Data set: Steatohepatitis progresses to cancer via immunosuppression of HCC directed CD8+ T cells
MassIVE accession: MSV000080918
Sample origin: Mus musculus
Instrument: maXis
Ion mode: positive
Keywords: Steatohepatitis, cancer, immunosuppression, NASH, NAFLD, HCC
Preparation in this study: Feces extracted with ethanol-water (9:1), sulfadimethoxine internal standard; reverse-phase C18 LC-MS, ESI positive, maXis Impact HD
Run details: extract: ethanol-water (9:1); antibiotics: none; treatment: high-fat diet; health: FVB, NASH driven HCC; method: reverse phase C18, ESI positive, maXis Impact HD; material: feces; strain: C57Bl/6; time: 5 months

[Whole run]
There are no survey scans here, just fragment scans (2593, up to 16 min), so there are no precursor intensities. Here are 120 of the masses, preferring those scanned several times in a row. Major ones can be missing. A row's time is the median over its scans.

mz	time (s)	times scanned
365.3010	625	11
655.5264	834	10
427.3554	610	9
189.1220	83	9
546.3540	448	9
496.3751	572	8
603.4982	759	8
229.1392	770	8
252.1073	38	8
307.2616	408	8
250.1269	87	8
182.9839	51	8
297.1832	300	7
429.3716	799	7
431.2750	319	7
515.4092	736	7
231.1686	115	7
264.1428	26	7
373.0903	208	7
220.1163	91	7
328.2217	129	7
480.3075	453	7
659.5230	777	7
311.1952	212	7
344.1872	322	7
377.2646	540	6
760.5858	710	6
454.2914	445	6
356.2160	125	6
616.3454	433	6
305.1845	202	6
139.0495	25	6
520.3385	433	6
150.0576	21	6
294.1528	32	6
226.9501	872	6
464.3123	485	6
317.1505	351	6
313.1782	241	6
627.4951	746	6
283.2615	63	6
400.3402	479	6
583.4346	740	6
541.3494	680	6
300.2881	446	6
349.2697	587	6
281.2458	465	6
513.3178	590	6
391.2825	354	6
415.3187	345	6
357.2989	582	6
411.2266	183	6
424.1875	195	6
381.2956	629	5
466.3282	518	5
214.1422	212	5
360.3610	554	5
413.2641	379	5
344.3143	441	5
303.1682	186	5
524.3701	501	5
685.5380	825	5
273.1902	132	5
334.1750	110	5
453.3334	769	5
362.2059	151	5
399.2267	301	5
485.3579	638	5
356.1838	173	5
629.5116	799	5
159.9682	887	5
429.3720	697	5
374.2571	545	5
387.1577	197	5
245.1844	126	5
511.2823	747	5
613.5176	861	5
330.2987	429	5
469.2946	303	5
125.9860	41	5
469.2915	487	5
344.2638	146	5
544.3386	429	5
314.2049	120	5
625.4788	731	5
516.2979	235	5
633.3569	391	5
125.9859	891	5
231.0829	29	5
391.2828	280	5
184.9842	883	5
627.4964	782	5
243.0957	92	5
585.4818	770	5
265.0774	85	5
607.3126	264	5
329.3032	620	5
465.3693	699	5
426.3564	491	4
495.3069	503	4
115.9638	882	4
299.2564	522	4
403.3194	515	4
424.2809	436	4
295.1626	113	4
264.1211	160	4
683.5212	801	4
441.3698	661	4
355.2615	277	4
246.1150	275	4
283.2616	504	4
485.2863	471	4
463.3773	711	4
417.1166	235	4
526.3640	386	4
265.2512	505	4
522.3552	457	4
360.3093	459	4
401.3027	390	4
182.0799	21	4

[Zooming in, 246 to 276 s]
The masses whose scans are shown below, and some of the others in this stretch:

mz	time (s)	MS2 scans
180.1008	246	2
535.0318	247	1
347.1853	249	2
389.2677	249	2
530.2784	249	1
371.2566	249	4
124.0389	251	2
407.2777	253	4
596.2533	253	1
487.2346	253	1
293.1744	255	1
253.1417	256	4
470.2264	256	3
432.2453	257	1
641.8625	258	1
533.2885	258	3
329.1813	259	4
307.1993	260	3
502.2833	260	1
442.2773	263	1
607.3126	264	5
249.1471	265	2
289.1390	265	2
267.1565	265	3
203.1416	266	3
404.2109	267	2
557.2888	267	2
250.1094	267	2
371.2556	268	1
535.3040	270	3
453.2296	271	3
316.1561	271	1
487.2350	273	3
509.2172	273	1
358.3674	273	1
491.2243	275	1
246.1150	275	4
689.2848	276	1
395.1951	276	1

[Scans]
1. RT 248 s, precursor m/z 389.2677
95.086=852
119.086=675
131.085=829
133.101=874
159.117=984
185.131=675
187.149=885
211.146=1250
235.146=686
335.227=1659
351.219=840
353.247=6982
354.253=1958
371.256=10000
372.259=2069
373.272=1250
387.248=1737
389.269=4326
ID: The ion is C24H37O4+. Confidence 0.99.
Annotated peaks: 95.086 C7H11+ | 119.086 C9H11+ | 131.085 C10H11+ | 133.101 C10H13+ | 159.117 C12H15+ | 185.131 C14H17+ | 211.146 C16H19+ | 353.247 C24H33O2+ | 371.256 C24H35O3+ | 389.269 C24H37O4+ precursor

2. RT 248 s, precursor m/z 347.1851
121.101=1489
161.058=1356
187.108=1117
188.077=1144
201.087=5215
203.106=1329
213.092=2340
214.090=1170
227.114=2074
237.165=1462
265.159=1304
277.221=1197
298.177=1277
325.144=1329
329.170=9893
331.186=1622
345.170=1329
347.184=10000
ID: Tentative composition C20H27O5+. Confidence 0.90.
Annotated peaks: 121.101 C9H13+ | 161.058 C10H9O2+ | 187.108 C13H15O+ | 203.106 C13H15O2+ | 213.092 C14H13O2+ | 237.165 C18H21+ | 265.159 C19H21O+ | 329.170 C20H25O4+ | 347.184 C20H27O5+ precursor

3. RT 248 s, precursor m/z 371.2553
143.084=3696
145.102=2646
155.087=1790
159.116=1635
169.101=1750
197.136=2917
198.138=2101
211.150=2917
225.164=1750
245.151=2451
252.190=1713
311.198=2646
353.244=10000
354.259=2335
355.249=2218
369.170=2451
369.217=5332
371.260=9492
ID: The ion is C24H35O3+. A better scan would help confirm this.

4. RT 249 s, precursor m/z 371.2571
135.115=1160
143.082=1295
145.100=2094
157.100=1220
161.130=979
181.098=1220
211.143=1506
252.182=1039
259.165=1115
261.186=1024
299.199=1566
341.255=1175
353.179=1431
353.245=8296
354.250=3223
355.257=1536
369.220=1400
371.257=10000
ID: The ion is C24H35O3+. May be an in-source fragment. Confidence 0.95.
Annotated peaks: 135.115 C10H15+ | 145.100 C11H13+ | 157.100 C12H13+ | 161.130 C12H17+ | 259.165 C17H23O2+ | 299.199 C20H27O2+ | 353.245 C24H33O2+

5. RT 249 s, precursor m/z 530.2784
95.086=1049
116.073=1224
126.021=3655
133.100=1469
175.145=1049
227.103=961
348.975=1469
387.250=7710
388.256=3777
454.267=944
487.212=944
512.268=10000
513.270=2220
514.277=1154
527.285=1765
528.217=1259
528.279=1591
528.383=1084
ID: Losses from the precursor: H2O to 512.268. Small ions: 95.086 C7H11+.

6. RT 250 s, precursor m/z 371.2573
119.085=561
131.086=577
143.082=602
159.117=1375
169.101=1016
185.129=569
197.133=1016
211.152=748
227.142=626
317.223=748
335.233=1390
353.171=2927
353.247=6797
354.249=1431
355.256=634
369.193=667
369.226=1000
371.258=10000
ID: The ion is C24H35O3+. May be an in-source fragment. Confidence 0.99.
Annotated peaks: 119.085 C9H11+ | 131.086 C10H11+ | 159.117 C12H15+ | 169.101 C13H13+ | 185.129 C14H17+ | 197.133 C15H17+ | 227.142 C16H19O+ | 317.223 C24H29+ | 335.233 C24H31O+ | 353.247 C24H33O2+ | 371.258 C24H35O3+ precursor

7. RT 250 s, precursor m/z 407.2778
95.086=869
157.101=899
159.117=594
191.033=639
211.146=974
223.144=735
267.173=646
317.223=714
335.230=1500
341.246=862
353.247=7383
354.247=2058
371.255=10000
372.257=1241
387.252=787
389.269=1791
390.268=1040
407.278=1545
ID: The ion is C24H39O5+. Confidence 1.00. Likely class: Steroids and steroid derivatives.
Annotated peaks: 95.086 C7H11+ | 157.101 C12H13+ | 159.117 C12H15+ | 191.033 C10H7O4+ | 211.146 C16H19+ | 317.223 C24H29+ | 341.246 C23H33O2+ | 353.247 C24H33O2+ | 371.255 C24H35O3+ | 389.269 C24H37O4+ | 407.278 C24H39O5+ precursor

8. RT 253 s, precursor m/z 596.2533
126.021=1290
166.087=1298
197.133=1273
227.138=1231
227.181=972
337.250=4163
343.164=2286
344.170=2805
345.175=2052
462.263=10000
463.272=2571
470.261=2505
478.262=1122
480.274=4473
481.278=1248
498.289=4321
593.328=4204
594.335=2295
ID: [M+H]+ of C26H45NO10S2; a weak lead is 3-Sulfocholyltaurine, CC(CCC(=O)NCCS(=O)(=O)O)C1CCC2C3C(O)CC4CC(OS(=O)(=O)O)CCC4(C)C3CC(O)C12C or something close to it. Confidence 0.51. Likely class: Steroids and steroid derivatives.
Annotated peaks: 126.021 C2H8NO3S+ | 227.181 C14H27S+ | 345.175 C13H29O10+ | 463.272 C23H43O7S+ | 498.289 C26H44NO6S+
Candidates for C26H45NO10S2 [M+H]+, with the chance of each: 3-Sulfocholyltaurine, CC(CCC(=O)NCCS(=O)(=O)O)C1CCC2C3C(O)CC4CC(OS(=O)(=O)O)CCC4(C)C3CC(O)C12C (0.31) | CC(CCC(=O)NCCS(=O)(=O)O)C1CCC2C3C(OS(=O)(=O)O)CC4CC(O)CCC4(C)C3CC(O)C12C (0.07) | CC(CCC(=O)NCCS(=O)(=O)O)C1CCC2C3C(OS(=O)(=O)O)C(O)C4CC(O)CCC4(C)C3CCC12C (0.03) | none of these (0.59)

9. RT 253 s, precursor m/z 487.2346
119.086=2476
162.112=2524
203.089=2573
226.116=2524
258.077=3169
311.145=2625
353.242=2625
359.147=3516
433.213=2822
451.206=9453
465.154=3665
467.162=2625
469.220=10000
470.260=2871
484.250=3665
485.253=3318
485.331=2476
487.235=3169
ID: Tentative composition C24H39O8S+. A better scan would help confirm this.

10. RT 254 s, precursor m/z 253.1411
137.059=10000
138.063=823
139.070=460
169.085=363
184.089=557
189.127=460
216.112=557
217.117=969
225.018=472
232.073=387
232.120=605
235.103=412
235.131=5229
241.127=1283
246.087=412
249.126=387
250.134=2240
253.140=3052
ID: Tentative composition C14H21O4+. A better scan would help confirm this. Confidence 0.85.
Annotated peaks: 137.059 C8H9O2+ | 189.127 C13H17O+ | 235.131 C14H19O3+ | 253.140 C14H21O4+ precursor

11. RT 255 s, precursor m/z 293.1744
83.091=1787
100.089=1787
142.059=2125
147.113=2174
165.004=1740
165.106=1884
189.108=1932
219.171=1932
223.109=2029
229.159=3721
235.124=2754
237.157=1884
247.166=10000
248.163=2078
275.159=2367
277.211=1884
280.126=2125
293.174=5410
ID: Tentative composition C17H25O4+. Much of the strong signal is not assigned to this ion.

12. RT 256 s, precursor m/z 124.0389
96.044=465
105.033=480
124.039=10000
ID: The ion is C6H6NO2+. A better scan would help confirm this.

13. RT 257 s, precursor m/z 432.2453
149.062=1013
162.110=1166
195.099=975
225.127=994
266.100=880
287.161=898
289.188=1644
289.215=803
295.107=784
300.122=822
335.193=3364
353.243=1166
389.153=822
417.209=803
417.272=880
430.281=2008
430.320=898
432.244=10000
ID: Tentative composition C21H35N3NaO5+. A better scan would help confirm this. Confidence 0.70.
Annotated peaks: 162.110 C7H16NO3+ | 225.127 C16H17O+ | 353.243 C19H33N2O4+ | 432.244 C21H35N3NaO5+ precursor

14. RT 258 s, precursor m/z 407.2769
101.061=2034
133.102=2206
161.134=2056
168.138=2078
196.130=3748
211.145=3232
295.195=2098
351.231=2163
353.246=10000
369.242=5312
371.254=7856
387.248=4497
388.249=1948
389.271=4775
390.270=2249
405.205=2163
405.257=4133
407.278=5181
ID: The ion is C24H39O5+. A better scan would help confirm this.

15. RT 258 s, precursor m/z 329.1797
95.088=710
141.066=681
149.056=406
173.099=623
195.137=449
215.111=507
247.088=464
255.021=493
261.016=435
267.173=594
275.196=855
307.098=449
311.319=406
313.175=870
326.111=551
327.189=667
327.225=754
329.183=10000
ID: Tentative composition C17H26N2NaO3+. Another ion of the same compound would help confirm this.

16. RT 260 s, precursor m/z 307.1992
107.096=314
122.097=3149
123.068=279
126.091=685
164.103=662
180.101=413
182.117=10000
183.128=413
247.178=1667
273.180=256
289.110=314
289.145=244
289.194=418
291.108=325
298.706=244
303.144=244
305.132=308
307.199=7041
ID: Ion C17H27N2O3+, likely [M+H]+ of C17H26N2O3; structure open. Confidence 0.77.
Annotated peaks: 122.097 C8H12N+ | 126.091 C7H12NO+ | 180.101 C10H14NO2+ | 182.117 C10H16NO2+ | 247.178 C15H23N2O+ | 307.199 C17H27N2O3+ precursor

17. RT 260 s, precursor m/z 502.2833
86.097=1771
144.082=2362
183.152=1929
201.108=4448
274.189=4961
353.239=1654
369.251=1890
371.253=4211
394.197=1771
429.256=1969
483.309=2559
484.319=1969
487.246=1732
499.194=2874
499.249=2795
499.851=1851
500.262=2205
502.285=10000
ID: Tentative composition C26H40N5O3S+. A better scan would help confirm this. Confidence 0.73.
Annotated peaks: 86.097 C5H12N+ | 144.082 C7H14NS+ | 274.189 C16H24N3O+ | 429.256 C25H37N2O2S+ | 502.285 C26H40N5O3S+ precursor

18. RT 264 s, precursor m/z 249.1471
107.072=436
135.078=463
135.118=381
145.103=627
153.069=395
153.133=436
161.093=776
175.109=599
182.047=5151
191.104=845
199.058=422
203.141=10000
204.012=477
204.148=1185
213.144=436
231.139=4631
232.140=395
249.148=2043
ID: The ion is C15H21O3+. Confidence 1.00.
Annotated peaks: 135.078 C9H11O+ | 161.093 C11H13O+ | 175.109 C12H15O+ | 191.104 C12H15O2+ | 203.141 C14H19O+ | 231.139 C15H19O2+ | 249.148 C15H21O3+ precursor

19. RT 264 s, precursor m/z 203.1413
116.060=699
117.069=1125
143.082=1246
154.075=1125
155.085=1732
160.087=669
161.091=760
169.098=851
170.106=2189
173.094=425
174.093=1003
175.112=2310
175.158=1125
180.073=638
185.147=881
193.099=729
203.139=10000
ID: Tentative composition C14H19O+. A better scan would help confirm this. Confidence 0.89.
Annotated peaks: 117.069 C9H9+ | 155.085 C12H11+ | 173.094 C12H13O+ | 175.112 C12H15O+ | 203.139 C14H19O+ precursor

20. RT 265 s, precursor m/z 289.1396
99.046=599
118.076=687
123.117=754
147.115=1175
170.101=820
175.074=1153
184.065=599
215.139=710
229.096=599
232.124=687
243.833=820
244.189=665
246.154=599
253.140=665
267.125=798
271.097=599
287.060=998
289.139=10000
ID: Tentative composition C15H22NaO4+. A better scan would help confirm this.

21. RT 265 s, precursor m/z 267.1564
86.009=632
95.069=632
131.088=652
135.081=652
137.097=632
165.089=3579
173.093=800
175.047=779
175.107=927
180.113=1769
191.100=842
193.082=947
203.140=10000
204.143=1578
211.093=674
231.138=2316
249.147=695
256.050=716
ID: Ion C15H23O4+, likely [M+H]+ of C15H22O4; structure open. Confidence 0.88.
Annotated peaks: 135.081 C9H11O+ | 137.097 C9H13O+ | 165.089 C10H13O2+ | 173.093 C12H13O+ | 203.140 C14H19O+ | 211.093 C11H15O4+ | 231.138 C15H19O2+ | 249.147 C15H21O3+

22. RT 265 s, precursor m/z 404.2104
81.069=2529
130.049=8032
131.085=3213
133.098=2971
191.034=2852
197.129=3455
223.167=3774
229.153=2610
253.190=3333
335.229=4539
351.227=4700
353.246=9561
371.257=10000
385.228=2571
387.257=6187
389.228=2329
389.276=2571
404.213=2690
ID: Tentative composition C22H30NO6+. The call may need more than this one scan. Much of the strong signal is not assigned to this ion.

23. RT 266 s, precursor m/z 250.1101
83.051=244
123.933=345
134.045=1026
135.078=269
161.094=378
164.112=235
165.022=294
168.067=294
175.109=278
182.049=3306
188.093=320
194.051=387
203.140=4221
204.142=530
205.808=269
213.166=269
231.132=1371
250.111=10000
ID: Tentative composition C11H16N5S+. A better scan would help confirm this.

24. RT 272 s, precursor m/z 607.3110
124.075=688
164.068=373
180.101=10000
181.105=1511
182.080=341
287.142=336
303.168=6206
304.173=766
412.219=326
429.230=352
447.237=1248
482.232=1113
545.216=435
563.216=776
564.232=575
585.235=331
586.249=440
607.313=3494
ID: Ion C33H43N4O7+, likely [M+H]+ of C33H42N4O7; structure open. Confidence 0.85. Likely class: Tetrapyrroles and derivatives.
Annotated peaks: 124.075 C7H10NO+ | 180.101 C10H14NO2+ | 303.168 C17H23N2O3+ | 482.232 C31H32NO4+ | 607.313 C33H43N4O7+ precursor

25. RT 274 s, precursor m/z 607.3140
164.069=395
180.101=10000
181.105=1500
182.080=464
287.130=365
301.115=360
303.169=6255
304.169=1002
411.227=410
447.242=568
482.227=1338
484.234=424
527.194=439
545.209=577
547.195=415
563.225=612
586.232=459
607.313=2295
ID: Ion C33H43N4O7+, likely [M+H]+ of C33H42N4O7; structure open. Confidence 0.85. Likely class: Tetrapyrroles and derivatives.
Annotated peaks: 180.101 C10H14NO2+ | 182.080 C9H12NO3+ | 304.169 C21H22NO+ | 484.234 C27H34NO7+ | 607.313 C33H43N4O7+ precursor

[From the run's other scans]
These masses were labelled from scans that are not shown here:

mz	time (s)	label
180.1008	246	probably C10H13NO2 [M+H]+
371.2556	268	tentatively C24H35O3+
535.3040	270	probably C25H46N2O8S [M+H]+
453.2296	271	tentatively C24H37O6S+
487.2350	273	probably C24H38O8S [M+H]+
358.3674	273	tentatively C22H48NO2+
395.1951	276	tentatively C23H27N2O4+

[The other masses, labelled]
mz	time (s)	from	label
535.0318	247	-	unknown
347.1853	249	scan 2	tentatively C20H27O5+
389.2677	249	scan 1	C24H37O4+
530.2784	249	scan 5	unknown
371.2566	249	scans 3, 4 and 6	probably C24H35O3+
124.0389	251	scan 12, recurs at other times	probably C6H6NO2+ (perhaps background, or a peak's tail)
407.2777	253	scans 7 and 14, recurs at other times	C24H39O5+ (perhaps background, or a peak's tail)
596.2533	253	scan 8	tentatively 3-Sulfocholyltaurine or an isomer, C26H45NO10S2 [M+H]+
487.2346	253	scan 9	tentatively C24H39O8S+
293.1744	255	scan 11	tentatively C17H25O4+ (the spectrum may be mixed)
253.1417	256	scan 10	tentatively C14H21O4+
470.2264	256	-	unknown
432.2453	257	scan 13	tentatively C21H35N3NaO5+
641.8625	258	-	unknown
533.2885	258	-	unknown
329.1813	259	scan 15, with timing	probably [M+Na]+ of the molecule that gives 307.1993 (C17H26N2O3)
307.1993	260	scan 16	probably C17H26N2O3 [M+H]+
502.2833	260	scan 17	tentatively C26H40N5O3S+
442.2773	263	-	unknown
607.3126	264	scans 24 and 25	probably C33H42N4O7 [M+H]+
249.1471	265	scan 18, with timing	probably [M+H-H2O]+ of the molecule that gives 267.1565 (C15H22O4)
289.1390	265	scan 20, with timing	probably [M+Na]+ of the molecule that gives 267.1565 (C15H22O4)
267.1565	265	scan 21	probably C15H22O4 [M+H]+
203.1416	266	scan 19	tentatively C14H19O+
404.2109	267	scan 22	tentatively C22H30NO6+ (the spectrum may be mixed)
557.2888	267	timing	probably [M+Na]+ of the molecule that gives 535.3040 (C25H46N2O8S)
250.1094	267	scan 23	tentatively C11H16N5S+
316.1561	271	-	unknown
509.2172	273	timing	probably [M+Na]+ of the molecule that gives 487.2350 (C24H38O8S)
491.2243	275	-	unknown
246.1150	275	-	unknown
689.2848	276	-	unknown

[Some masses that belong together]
- At 260 s, 2 masses probably come from one molecule, C17H26N2O3: 307.1993 [M+H]+ and 329.1813 [M+Na]+.
- At 265 s, 3 masses probably come from one molecule, C15H22O4: 267.1565 [M+H]+, 289.1390 [M+Na]+ and 249.1471 [M+H-H2O]+.
- At 270 s, 2 masses probably come from one molecule, C25H46N2O8S: 535.3040 [M+H]+ and 557.2888 [M+Na]+.
- At 273 s, 2 masses probably come from one molecule, C24H38O8S: 487.2350 [M+H]+ and 509.2172 [M+Na]+.